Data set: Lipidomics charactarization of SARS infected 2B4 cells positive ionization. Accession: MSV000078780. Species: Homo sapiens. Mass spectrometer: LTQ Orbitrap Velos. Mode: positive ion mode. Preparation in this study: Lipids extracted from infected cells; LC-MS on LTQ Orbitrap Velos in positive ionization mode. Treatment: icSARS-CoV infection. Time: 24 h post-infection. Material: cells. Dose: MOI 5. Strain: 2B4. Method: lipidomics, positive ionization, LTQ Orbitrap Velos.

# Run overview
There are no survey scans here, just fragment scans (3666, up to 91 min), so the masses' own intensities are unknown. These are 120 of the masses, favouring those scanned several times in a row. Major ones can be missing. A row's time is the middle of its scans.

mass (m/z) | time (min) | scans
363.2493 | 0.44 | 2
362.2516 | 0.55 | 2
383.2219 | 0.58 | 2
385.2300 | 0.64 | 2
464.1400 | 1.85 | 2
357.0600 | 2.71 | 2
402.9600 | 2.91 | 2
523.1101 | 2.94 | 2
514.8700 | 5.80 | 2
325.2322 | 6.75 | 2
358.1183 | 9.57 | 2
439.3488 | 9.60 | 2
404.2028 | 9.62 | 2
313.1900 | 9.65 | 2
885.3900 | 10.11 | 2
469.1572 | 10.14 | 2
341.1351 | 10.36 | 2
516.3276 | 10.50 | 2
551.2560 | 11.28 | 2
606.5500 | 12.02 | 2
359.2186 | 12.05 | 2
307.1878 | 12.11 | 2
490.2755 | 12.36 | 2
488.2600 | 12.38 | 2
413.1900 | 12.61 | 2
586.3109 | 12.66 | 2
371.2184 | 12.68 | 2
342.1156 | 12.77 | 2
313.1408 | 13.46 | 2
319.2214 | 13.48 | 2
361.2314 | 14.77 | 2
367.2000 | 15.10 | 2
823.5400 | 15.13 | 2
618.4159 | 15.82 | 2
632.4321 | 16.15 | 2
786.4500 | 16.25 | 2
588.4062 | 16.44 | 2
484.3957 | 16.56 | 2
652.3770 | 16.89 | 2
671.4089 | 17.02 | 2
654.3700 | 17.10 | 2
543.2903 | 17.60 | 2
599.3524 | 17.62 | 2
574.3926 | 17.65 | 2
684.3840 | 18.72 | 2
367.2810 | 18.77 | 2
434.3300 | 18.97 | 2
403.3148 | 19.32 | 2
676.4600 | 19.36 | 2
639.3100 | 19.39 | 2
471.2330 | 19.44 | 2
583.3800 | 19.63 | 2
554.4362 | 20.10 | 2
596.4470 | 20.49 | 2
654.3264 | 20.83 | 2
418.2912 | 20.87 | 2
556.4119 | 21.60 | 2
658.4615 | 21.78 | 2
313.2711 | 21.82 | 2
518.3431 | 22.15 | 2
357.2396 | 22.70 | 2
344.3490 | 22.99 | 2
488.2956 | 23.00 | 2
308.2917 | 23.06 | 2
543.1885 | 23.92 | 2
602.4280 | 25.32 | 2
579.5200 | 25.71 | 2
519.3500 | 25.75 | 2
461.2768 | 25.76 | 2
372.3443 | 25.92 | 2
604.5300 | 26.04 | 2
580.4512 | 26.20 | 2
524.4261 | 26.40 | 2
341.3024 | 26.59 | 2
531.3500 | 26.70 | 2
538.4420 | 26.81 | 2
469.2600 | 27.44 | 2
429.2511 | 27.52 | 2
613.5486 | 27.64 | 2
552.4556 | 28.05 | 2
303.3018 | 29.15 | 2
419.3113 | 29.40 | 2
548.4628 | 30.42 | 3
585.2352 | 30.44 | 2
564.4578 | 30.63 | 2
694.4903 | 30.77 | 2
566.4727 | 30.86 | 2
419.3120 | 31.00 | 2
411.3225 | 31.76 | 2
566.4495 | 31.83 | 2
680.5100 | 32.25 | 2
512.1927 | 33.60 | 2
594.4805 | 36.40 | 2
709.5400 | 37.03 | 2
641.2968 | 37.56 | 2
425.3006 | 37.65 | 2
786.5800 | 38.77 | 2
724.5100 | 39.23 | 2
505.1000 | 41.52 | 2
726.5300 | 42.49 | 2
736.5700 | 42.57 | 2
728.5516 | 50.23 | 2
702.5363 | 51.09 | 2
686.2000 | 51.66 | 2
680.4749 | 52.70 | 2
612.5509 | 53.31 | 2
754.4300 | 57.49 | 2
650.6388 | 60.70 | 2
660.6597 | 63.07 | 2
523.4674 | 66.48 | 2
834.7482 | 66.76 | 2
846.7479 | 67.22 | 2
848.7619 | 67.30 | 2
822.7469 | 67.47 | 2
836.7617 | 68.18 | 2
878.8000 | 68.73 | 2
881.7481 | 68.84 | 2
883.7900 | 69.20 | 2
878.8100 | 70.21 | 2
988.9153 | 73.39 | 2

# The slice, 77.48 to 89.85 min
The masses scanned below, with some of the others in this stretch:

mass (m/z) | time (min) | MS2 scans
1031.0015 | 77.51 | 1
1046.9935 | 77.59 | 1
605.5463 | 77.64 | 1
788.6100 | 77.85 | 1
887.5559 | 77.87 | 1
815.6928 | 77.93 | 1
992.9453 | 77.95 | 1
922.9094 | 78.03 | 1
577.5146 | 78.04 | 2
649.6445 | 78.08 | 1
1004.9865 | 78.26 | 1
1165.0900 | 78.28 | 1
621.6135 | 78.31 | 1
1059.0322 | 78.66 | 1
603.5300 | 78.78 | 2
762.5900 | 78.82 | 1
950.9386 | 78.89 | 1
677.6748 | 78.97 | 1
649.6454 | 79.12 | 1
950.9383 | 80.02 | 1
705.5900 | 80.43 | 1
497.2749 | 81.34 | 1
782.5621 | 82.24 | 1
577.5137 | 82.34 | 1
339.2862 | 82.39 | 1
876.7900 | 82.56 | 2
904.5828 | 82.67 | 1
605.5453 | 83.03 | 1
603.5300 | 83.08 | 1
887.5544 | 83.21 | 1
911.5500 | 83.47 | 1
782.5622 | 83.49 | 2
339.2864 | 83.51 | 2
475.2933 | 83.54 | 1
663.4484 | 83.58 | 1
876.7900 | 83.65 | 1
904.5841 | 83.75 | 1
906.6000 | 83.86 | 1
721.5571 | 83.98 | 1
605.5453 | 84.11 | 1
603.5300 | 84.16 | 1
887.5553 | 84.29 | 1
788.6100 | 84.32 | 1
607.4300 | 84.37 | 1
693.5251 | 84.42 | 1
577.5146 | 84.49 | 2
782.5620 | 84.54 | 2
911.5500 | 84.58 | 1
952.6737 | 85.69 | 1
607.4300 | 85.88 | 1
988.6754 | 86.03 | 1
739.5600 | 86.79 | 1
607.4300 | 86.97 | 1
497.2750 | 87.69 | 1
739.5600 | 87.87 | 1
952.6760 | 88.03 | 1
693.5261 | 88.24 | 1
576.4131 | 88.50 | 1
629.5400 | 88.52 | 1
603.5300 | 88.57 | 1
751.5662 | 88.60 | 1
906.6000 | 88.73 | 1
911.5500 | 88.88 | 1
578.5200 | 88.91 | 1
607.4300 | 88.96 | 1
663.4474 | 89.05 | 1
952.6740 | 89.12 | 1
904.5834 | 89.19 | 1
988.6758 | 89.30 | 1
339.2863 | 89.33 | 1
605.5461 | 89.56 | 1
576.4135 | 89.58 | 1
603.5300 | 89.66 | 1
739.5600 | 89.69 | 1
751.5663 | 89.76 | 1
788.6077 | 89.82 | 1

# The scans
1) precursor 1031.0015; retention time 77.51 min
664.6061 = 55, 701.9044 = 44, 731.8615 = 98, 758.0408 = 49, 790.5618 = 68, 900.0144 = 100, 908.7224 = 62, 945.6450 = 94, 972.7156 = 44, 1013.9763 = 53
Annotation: Best ion formula, uncertain: C67H132NO5+.

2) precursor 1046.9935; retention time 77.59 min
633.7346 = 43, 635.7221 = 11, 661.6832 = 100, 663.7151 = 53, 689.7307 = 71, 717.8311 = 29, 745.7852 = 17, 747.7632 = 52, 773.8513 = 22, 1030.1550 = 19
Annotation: Best ion formula, uncertain: C67H132NO6+. A better scan would help confirm this.

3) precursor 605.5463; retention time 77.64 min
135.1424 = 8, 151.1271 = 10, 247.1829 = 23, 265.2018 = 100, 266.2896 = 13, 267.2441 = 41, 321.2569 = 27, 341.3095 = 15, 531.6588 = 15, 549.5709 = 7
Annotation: Best ion formula, uncertain: C39H73O4+.

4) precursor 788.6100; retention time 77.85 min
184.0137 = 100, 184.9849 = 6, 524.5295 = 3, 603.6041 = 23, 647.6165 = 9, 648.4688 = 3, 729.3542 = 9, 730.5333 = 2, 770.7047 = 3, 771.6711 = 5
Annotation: C44H87NO8P+; most likely C44H86NO8P as [M+H]+. No structure assigned. Estimated probability 0.76. Likely class: Glycerophospholipids. A better scan would help confirm this.

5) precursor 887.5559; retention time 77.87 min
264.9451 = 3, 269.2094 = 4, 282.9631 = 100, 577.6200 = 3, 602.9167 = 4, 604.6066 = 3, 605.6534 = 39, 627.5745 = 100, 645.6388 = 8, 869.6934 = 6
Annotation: Best ion formula, uncertain: C47H84O13P+. A better scan would help confirm this.

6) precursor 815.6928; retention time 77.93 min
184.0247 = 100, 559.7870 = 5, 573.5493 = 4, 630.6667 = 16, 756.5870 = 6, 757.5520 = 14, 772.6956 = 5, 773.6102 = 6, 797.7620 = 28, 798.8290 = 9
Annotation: Best ion formula, uncertain: C47H96N2O6P+.

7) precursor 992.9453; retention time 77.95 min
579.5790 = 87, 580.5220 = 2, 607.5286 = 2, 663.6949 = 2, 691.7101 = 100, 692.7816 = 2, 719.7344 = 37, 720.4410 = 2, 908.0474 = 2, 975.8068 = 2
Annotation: Best ion formula, uncertain: C63H126NO6+. A better scan would help confirm this.

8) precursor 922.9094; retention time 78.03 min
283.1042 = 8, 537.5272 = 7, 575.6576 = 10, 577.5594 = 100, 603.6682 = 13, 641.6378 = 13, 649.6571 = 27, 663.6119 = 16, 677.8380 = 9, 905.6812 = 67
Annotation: Best ion formula, uncertain: C59H120NO5+. A better scan would help confirm this.

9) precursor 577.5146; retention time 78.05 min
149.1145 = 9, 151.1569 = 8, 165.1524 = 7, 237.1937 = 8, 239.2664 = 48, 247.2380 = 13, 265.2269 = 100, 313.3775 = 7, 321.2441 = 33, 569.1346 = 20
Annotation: Best ion formula, uncertain: C37H69O4+. A better scan would help confirm this.

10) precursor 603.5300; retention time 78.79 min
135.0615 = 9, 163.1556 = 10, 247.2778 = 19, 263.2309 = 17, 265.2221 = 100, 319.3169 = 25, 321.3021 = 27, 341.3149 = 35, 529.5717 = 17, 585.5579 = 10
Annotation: Best ion formula, uncertain: C39H71O4+. A better scan would help confirm this.

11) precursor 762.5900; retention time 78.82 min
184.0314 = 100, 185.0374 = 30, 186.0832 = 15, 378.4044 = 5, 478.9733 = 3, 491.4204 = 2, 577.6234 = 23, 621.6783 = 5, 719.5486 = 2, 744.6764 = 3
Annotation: Best ion formula, uncertain: C42H85NO8P+. A better scan would help confirm this.

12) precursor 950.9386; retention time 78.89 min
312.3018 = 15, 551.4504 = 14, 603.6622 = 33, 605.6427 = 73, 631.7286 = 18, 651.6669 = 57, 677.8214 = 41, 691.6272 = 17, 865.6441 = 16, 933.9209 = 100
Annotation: Best ion formula, uncertain: C61H124NO5+. A better scan would help confirm this.

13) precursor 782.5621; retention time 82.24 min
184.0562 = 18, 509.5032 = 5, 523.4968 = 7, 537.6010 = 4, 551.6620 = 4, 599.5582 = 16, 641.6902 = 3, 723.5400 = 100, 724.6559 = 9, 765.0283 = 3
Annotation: Best ion formula, uncertain: C44H81NO8P+. Some main peaks are unassigned, so the spectrum may be mixed.

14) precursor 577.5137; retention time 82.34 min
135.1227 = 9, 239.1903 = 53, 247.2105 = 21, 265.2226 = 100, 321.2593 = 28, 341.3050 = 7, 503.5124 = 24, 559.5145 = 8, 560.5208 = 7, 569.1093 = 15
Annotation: Ion formula C37H69O4+; adduct and structure open. A better scan would help confirm this.

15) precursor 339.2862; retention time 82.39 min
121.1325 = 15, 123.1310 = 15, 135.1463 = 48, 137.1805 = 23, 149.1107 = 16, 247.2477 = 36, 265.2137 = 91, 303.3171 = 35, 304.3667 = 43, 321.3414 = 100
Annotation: Best ion formula, uncertain: C21H39O3+. A better scan would help confirm this. Some main peaks are unassigned, so the spectrum may be mixed.

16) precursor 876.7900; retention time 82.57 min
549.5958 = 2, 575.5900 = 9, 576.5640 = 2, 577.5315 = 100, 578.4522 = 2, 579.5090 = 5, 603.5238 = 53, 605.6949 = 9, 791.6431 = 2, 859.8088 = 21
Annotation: Best ion formula, uncertain: C55H106NO6+.

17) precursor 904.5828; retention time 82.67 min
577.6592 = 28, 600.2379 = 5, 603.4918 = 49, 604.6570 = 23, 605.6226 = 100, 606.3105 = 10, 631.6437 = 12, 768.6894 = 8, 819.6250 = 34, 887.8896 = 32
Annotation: Best ion formula, uncertain: C47H87NO13P+.

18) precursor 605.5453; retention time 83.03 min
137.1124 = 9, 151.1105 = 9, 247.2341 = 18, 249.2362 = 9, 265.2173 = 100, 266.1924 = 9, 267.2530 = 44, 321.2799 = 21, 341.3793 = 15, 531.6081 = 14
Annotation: Best ion formula, uncertain: C39H73O4+.

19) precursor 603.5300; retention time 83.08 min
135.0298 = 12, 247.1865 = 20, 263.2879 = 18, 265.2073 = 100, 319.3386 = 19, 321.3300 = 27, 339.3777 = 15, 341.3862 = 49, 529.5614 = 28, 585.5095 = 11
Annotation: Best ion formula, uncertain: C39H71O4+.

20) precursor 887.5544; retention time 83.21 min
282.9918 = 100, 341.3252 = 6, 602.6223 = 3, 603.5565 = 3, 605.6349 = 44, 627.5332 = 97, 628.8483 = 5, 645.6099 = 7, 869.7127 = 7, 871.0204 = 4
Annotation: Best ion formula, uncertain: C47H84O13P+. A better scan would help confirm this.

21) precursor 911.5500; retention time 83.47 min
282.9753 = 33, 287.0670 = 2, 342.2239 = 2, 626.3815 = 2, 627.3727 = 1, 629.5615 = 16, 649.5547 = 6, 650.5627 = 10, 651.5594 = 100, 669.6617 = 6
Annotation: Probably PI 38:3, C47H85O13P, as [M+Na]+. A better scan would help confirm this. Estimated probability 0.86.

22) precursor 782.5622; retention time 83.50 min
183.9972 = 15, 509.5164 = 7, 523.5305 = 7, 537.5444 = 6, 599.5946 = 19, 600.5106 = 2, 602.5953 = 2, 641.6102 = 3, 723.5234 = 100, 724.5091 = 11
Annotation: A weak lead: PC O-34:2;O, C42H82NO8P, [M+Na]+. A better scan would help confirm this. Estimated probability 0.57.

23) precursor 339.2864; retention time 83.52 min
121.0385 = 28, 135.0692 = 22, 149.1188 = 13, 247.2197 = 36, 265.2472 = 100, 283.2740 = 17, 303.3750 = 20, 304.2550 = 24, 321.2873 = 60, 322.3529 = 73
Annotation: Ion formula C21H39O3+; adduct and structure open. A better scan would help confirm this. Some main peaks are unassigned, so the spectrum may be mixed.

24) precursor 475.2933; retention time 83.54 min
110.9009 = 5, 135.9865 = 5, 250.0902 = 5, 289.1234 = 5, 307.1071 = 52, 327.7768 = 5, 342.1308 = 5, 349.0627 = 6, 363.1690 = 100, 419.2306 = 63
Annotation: Best ion formula, uncertain: C28H44O4P+. The call may need more than this one scan. Estimated probability 0.64.
Possible structures for C28H43O4P [M+H]+ (probability):
bis(2,4-ditert-butylphenyl) hydrogen phosphate, CC(C)(C)c1ccc(OP(=O)(O)Oc2ccc(C(C)(C)C)cc2C(C)(C)C)c(C(C)(C)C)c1, p=0.19
bis(3,5-ditert-butyl-4-hydroxyphenyl)phosphinic acid, CC(C)(C)c1cc(P(=O)(O)c2cc(C(C)(C)C)c(O)c(C(C)(C)C)c2)cc(C(C)(C)C)c1O, p=0.03
CC(C)(C)c1cc(-c2cc(C(C)(C)C)cc(C(C)(C)C)c2OP(O)O)c(O)c(C(C)(C)C)c1, p=0.03
bis(3,5-ditert-butylphenyl) hydrogen phosphate, CC(C)(C)c1cc(OP(=O)(O)Oc2cc(C(C)(C)C)cc(C(C)(C)C)c2)cc(C(C)(C)C)c1, p=0.03
none of these, p=0.72

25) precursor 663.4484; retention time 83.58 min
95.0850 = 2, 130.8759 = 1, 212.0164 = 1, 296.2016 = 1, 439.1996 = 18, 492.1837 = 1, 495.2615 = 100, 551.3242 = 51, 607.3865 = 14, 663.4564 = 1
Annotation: Fragment formulas: 551.3242 C34H48O4P+, 495.2615 C30H40O4P+, 439.1996 C26H32O4P+. [M+H]+ of C42H63O4P; probably Tris(2,4-di-tert-butylphenyl)phosphate, CC(C)(C)c1ccc(OP(=O)(Oc2ccc(C(C)(C)C)cc2C(C)(C)C)Oc2ccc(C(C)(C)C)cc2C(C)(C)C)c(C(C)(C)C)c1 or a near isomer. Estimated probability 0.75. Likely class: Organic phosphoric acids and derivatives.
Possible structures for C42H63O4P [M+H]+ (probability):
Tris(2,4-di-tert-butylphenyl)phosphate, CC(C)(C)c1ccc(OP(=O)(Oc2ccc(C(C)(C)C)cc2C(C)(C)C)Oc2ccc(C(C)(C)C)cc2C(C)(C)C)c(C(C)(C)C)c1, p=0.43
tris(3,5-ditert-butylphenyl) phosphate, CC(C)(C)c1cc(OP(=O)(Oc2cc(C(C)(C)C)cc(C(C)(C)C)c2)Oc2cc(C(C)(C)C)cc(C(C)(C)C)c2)cc(C(C)(C)C)c1, p=0.04
none of these, p=0.53

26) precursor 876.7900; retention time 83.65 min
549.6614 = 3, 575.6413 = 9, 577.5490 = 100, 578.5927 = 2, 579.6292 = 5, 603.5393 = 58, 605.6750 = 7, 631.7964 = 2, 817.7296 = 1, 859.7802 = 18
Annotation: Best ion formula, uncertain: C55H106NO6+. Estimated probability 0.82.

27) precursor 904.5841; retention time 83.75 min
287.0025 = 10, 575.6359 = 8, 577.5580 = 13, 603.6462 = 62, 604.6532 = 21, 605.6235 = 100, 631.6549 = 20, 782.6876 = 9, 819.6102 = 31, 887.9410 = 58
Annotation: Best ion formula, uncertain: C47H87NO13P+.

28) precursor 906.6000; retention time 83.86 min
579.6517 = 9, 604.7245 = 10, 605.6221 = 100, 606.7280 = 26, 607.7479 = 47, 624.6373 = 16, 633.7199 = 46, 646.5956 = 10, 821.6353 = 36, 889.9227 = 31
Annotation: Best ion formula, uncertain: C47H89NO13P+. Another ion of the same compound would help confirm this.

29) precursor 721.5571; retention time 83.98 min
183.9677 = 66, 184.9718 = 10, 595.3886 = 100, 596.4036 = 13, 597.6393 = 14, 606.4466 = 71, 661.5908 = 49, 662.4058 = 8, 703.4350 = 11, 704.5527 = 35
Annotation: Best ion formula, uncertain: C42H78N2O5P+. A better scan would help confirm this.

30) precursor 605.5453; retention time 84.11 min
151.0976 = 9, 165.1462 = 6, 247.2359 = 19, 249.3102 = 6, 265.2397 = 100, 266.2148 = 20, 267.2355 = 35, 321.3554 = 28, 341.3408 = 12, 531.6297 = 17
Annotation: Best ion formula, uncertain: C39H73O4+.

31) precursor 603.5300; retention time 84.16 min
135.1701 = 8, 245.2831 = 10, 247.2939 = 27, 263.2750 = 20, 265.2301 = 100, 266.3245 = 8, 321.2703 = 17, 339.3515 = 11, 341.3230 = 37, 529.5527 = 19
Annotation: Best ion formula, uncertain: C39H71O4+.

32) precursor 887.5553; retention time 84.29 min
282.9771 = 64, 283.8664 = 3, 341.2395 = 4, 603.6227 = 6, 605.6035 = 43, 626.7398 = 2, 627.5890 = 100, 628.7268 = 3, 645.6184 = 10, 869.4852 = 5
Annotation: A weak lead: PI 38:4, C47H83O13P, [M+H]+. A better scan would help confirm this. Estimated probability 0.69.

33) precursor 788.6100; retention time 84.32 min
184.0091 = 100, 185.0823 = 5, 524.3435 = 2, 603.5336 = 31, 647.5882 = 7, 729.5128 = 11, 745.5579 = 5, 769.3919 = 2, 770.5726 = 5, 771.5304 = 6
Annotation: Best ion formula, uncertain: C44H87NO8P+. A better scan would help confirm this.

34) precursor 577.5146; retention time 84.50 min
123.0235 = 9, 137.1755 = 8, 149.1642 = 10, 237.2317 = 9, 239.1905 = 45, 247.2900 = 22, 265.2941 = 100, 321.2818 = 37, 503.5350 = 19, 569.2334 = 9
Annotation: Ion formula C37H69O4+; adduct and structure open. A better scan would help confirm this.

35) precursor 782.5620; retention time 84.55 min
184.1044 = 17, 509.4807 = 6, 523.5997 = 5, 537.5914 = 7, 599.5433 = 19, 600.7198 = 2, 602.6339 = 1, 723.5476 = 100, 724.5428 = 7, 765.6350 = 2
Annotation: Probably PC 36:4, C44H80NO8P, as [M+H]+. Estimated probability 0.71.

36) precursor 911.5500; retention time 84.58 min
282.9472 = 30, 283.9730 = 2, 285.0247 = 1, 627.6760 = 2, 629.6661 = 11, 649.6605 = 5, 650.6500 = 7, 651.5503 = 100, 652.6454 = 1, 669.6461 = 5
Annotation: A weak lead: PI 38:3, C47H85O13P, [M+Na]+. A better scan would help confirm this. Estimated probability 0.66.

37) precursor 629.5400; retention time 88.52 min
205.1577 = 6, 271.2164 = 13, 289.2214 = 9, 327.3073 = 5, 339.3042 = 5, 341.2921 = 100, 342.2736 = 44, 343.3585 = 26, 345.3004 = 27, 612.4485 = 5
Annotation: Tentative formulas, best first: C36H73N2O6+ 0.86. If right, neutral C36H72N2O6, [M+H]+. If C36H73N2O6+: fragments: 341.2921 C23H37N2+, 205.1577 C14H21O+.

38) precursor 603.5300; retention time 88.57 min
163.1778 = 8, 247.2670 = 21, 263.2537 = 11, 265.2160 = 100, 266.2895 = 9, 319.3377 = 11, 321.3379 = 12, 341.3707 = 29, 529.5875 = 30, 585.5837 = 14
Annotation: Ion formula C39H71O4+; adduct and structure open. A better scan would help confirm this.

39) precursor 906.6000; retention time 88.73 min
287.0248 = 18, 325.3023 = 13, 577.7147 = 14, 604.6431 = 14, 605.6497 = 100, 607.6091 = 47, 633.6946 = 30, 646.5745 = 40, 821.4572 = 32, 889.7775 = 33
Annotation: Best ion formula, uncertain: C47H89NO13P+. Another ion of the same compound would help confirm this.

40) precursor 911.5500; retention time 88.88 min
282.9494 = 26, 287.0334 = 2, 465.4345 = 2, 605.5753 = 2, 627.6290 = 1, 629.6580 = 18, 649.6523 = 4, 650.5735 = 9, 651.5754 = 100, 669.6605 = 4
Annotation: A weak lead: PI 38:3, C47H85O13P, [M+Na]+. A better scan would help confirm this. Estimated probability 0.67.

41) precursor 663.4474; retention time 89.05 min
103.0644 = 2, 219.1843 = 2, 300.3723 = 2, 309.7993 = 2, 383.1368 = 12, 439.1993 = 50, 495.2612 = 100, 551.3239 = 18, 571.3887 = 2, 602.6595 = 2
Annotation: [M+H]+ of C42H63O4P; probably Tris(2,4-di-tert-butylphenyl)phosphate, CC(C)(C)c1ccc(OP(=O)(Oc2ccc(C(C)(C)C)cc2C(C)(C)C)Oc2ccc(C(C)(C)C)cc2C(C)(C)C)c(C(C)(C)C)c1 or a near isomer. Estimated probability 0.82. Likely class: Organic phosphoric acids and derivatives.
Possible structures for C42H63O4P [M+H]+ (probability):
Tris(2,4-di-tert-butylphenyl)phosphate, CC(C)(C)c1ccc(OP(=O)(Oc2ccc(C(C)(C)C)cc2C(C)(C)C)Oc2ccc(C(C)(C)C)cc2C(C)(C)C)c(C(C)(C)C)c1, p=0.43
tris(3,5-ditert-butylphenyl) phosphate, CC(C)(C)c1cc(OP(=O)(Oc2cc(C(C)(C)C)cc(C(C)(C)C)c2)Oc2cc(C(C)(C)C)cc(C(C)(C)C)c2)cc(C(C)(C)C)c1, p=0.03
none of these, p=0.54

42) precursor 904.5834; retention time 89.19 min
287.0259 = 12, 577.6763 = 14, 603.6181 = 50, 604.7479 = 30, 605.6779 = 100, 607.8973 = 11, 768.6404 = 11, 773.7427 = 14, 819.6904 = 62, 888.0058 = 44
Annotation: Best ion formula, uncertain: C47H87NO13P+.

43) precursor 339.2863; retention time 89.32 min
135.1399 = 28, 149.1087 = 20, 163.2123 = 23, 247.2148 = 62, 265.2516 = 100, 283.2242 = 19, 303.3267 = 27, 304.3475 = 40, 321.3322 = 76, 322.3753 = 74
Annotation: C21H39O3+; most likely C21H38O3 as [M+H]+. No structure assigned. Some main peaks are unassigned, so the spectrum may be mixed.

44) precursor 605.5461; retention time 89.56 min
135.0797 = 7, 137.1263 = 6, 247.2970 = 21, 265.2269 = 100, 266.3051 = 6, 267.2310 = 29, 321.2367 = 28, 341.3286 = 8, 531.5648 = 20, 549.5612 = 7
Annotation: Best ion formula, uncertain: C39H73O4+. A better scan would help confirm this.

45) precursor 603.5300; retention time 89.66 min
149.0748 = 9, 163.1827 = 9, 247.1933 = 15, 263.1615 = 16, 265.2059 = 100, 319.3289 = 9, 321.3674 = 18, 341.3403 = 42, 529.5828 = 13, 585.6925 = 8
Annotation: Best ion formula, uncertain: C39H71O4+.

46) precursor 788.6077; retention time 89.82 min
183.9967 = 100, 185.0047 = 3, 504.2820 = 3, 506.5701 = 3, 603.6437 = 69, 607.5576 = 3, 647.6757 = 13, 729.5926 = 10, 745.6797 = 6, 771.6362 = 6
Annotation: Best ion formula, uncertain: C44H87NO8P+. A better scan would help confirm this. Some main peaks are unassigned, so the spectrum may be mixed.

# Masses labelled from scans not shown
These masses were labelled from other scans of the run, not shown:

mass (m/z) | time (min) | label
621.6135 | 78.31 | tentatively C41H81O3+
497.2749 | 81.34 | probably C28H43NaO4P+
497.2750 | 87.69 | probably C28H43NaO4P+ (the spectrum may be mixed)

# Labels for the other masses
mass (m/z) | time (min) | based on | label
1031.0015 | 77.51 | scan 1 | tentatively C67H132NO5+
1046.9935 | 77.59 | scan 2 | tentatively C67H132NO6+
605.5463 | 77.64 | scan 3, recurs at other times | tentatively C39H73O4+ (perhaps background, or a peak's tail)
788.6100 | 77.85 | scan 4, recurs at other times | probably C44H86NO8P [M+H]+ (perhaps background, or a peak's tail)
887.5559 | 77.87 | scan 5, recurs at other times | tentatively C47H84O13P+ (perhaps background, or a peak's tail)
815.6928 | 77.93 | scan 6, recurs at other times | tentatively C47H96N2O6P+ (perhaps background, or a peak's tail)
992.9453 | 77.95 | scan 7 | tentatively C63H126NO6+
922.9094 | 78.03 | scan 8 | tentatively C59H120NO5+
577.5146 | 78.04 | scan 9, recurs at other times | tentatively C37H69O4+ (perhaps background, or a peak's tail)
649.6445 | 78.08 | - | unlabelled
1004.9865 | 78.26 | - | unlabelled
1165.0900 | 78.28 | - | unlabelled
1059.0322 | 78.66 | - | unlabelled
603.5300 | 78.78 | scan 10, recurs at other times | tentatively C39H71O4+ (perhaps background, or a peak's tail)
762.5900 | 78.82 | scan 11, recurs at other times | tentatively C42H85NO8P+ (perhaps background, or a peak's tail)
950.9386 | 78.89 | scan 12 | tentatively C61H124NO5+
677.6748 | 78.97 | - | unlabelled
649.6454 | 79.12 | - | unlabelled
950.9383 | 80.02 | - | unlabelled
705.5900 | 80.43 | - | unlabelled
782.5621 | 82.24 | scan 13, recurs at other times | tentatively C44H81NO8P+ (the spectrum may be mixed) (perhaps background, or a peak's tail)
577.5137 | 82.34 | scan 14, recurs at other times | probably C37H69O4+ (perhaps background, or a peak's tail)
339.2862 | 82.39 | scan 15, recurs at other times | tentatively C21H39O3+ (the spectrum may be mixed) (perhaps background, or a peak's tail)
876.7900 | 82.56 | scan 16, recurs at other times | tentatively C55H106NO6+ (perhaps background, or a peak's tail)
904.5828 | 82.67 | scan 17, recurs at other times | tentatively C47H87NO13P+ (perhaps background, or a peak's tail)
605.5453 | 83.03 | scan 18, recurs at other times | tentatively C39H73O4+ (perhaps background, or a peak's tail)
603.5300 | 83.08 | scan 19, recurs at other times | tentatively C39H71O4+ (perhaps background, or a peak's tail)
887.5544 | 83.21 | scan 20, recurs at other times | tentatively C47H84O13P+ (perhaps background, or a peak's tail)
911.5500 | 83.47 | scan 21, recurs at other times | likely PI 38:3, C47H85O13P [M+Na]+ (perhaps background, or a peak's tail)
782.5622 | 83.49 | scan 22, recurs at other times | tentatively PC O-34:2;O, C42H82NO8P [M+Na]+ (perhaps background, or a peak's tail)
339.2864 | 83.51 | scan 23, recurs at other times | probably C21H39O3+ (the spectrum may be mixed) (perhaps background, or a peak's tail)
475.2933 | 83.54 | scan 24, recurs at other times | tentatively C28H44O4P+ (perhaps background, or a peak's tail)
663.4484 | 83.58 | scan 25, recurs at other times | likely Tris(2,4-di-tert-butylphenyl)phosphate or an isomer, C42H63O4P [M+H]+, usually a lab contaminant (perhaps background, or a peak's tail)
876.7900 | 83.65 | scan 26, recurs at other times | tentatively C55H106NO6+ (perhaps background, or a peak's tail)
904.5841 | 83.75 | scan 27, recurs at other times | tentatively C47H87NO13P+ (perhaps background, or a peak's tail)
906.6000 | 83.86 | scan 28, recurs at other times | tentatively C47H89NO13P+ (perhaps background, or a peak's tail)
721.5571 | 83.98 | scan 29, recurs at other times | tentatively C42H78N2O5P+ (perhaps background, or a peak's tail)
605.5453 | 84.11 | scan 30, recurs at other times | tentatively C39H73O4+ (perhaps background, or a peak's tail)
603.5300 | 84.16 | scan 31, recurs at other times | tentatively C39H71O4+ (perhaps background, or a peak's tail)
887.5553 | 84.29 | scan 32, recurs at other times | tentatively PI 38:4, C47H83O13P [M+H]+ (perhaps background, or a peak's tail)
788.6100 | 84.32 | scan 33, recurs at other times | tentatively C44H87NO8P+ (perhaps background, or a peak's tail)
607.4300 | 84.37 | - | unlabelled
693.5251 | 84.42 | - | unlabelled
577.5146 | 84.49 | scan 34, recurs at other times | probably C37H69O4+ (perhaps background, or a peak's tail)
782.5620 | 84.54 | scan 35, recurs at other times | likely PC 36:4, C44H80NO8P [M+H]+ (perhaps background, or a peak's tail)
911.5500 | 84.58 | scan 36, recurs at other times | tentatively PI 38:3, C47H85O13P [M+Na]+ (perhaps background, or a peak's tail)
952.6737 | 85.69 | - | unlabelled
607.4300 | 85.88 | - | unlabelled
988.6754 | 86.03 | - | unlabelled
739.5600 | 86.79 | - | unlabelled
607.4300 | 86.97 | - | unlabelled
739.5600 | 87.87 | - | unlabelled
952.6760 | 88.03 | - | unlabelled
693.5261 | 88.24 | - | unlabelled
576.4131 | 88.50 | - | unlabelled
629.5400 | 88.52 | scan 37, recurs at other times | unlabelled (perhaps background, or a peak's tail)
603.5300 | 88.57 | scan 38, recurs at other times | probably C39H71O4+ (perhaps background, or a peak's tail)
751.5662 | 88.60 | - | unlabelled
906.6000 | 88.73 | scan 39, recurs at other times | tentatively C47H89NO13P+ (perhaps background, or a peak's tail)
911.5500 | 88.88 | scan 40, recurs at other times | tentatively PI 38:3, C47H85O13P [M+Na]+ (perhaps background, or a peak's tail)
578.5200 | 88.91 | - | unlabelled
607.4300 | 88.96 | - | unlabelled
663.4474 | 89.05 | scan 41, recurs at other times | likely Tris(2,4-di-tert-butylphenyl)phosphate or an isomer, C42H63O4P [M+H]+, usually a lab contaminant (perhaps background, or a peak's tail)
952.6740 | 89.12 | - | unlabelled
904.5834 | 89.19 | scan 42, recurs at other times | tentatively C47H87NO13P+ (perhaps background, or a peak's tail)
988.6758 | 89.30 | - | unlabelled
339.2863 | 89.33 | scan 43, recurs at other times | probably C21H38O3 [M+H]+ (the spectrum may be mixed) (perhaps background, or a peak's tail)
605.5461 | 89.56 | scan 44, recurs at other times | tentatively C39H73O4+ (perhaps background, or a peak's tail)
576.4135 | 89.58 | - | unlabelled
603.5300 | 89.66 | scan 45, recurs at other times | tentatively C39H71O4+ (perhaps background, or a peak's tail)
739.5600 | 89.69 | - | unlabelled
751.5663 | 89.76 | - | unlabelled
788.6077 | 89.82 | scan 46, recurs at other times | tentatively C44H87NO8P+ (the spectrum may be mixed) (perhaps background, or a peak's tail)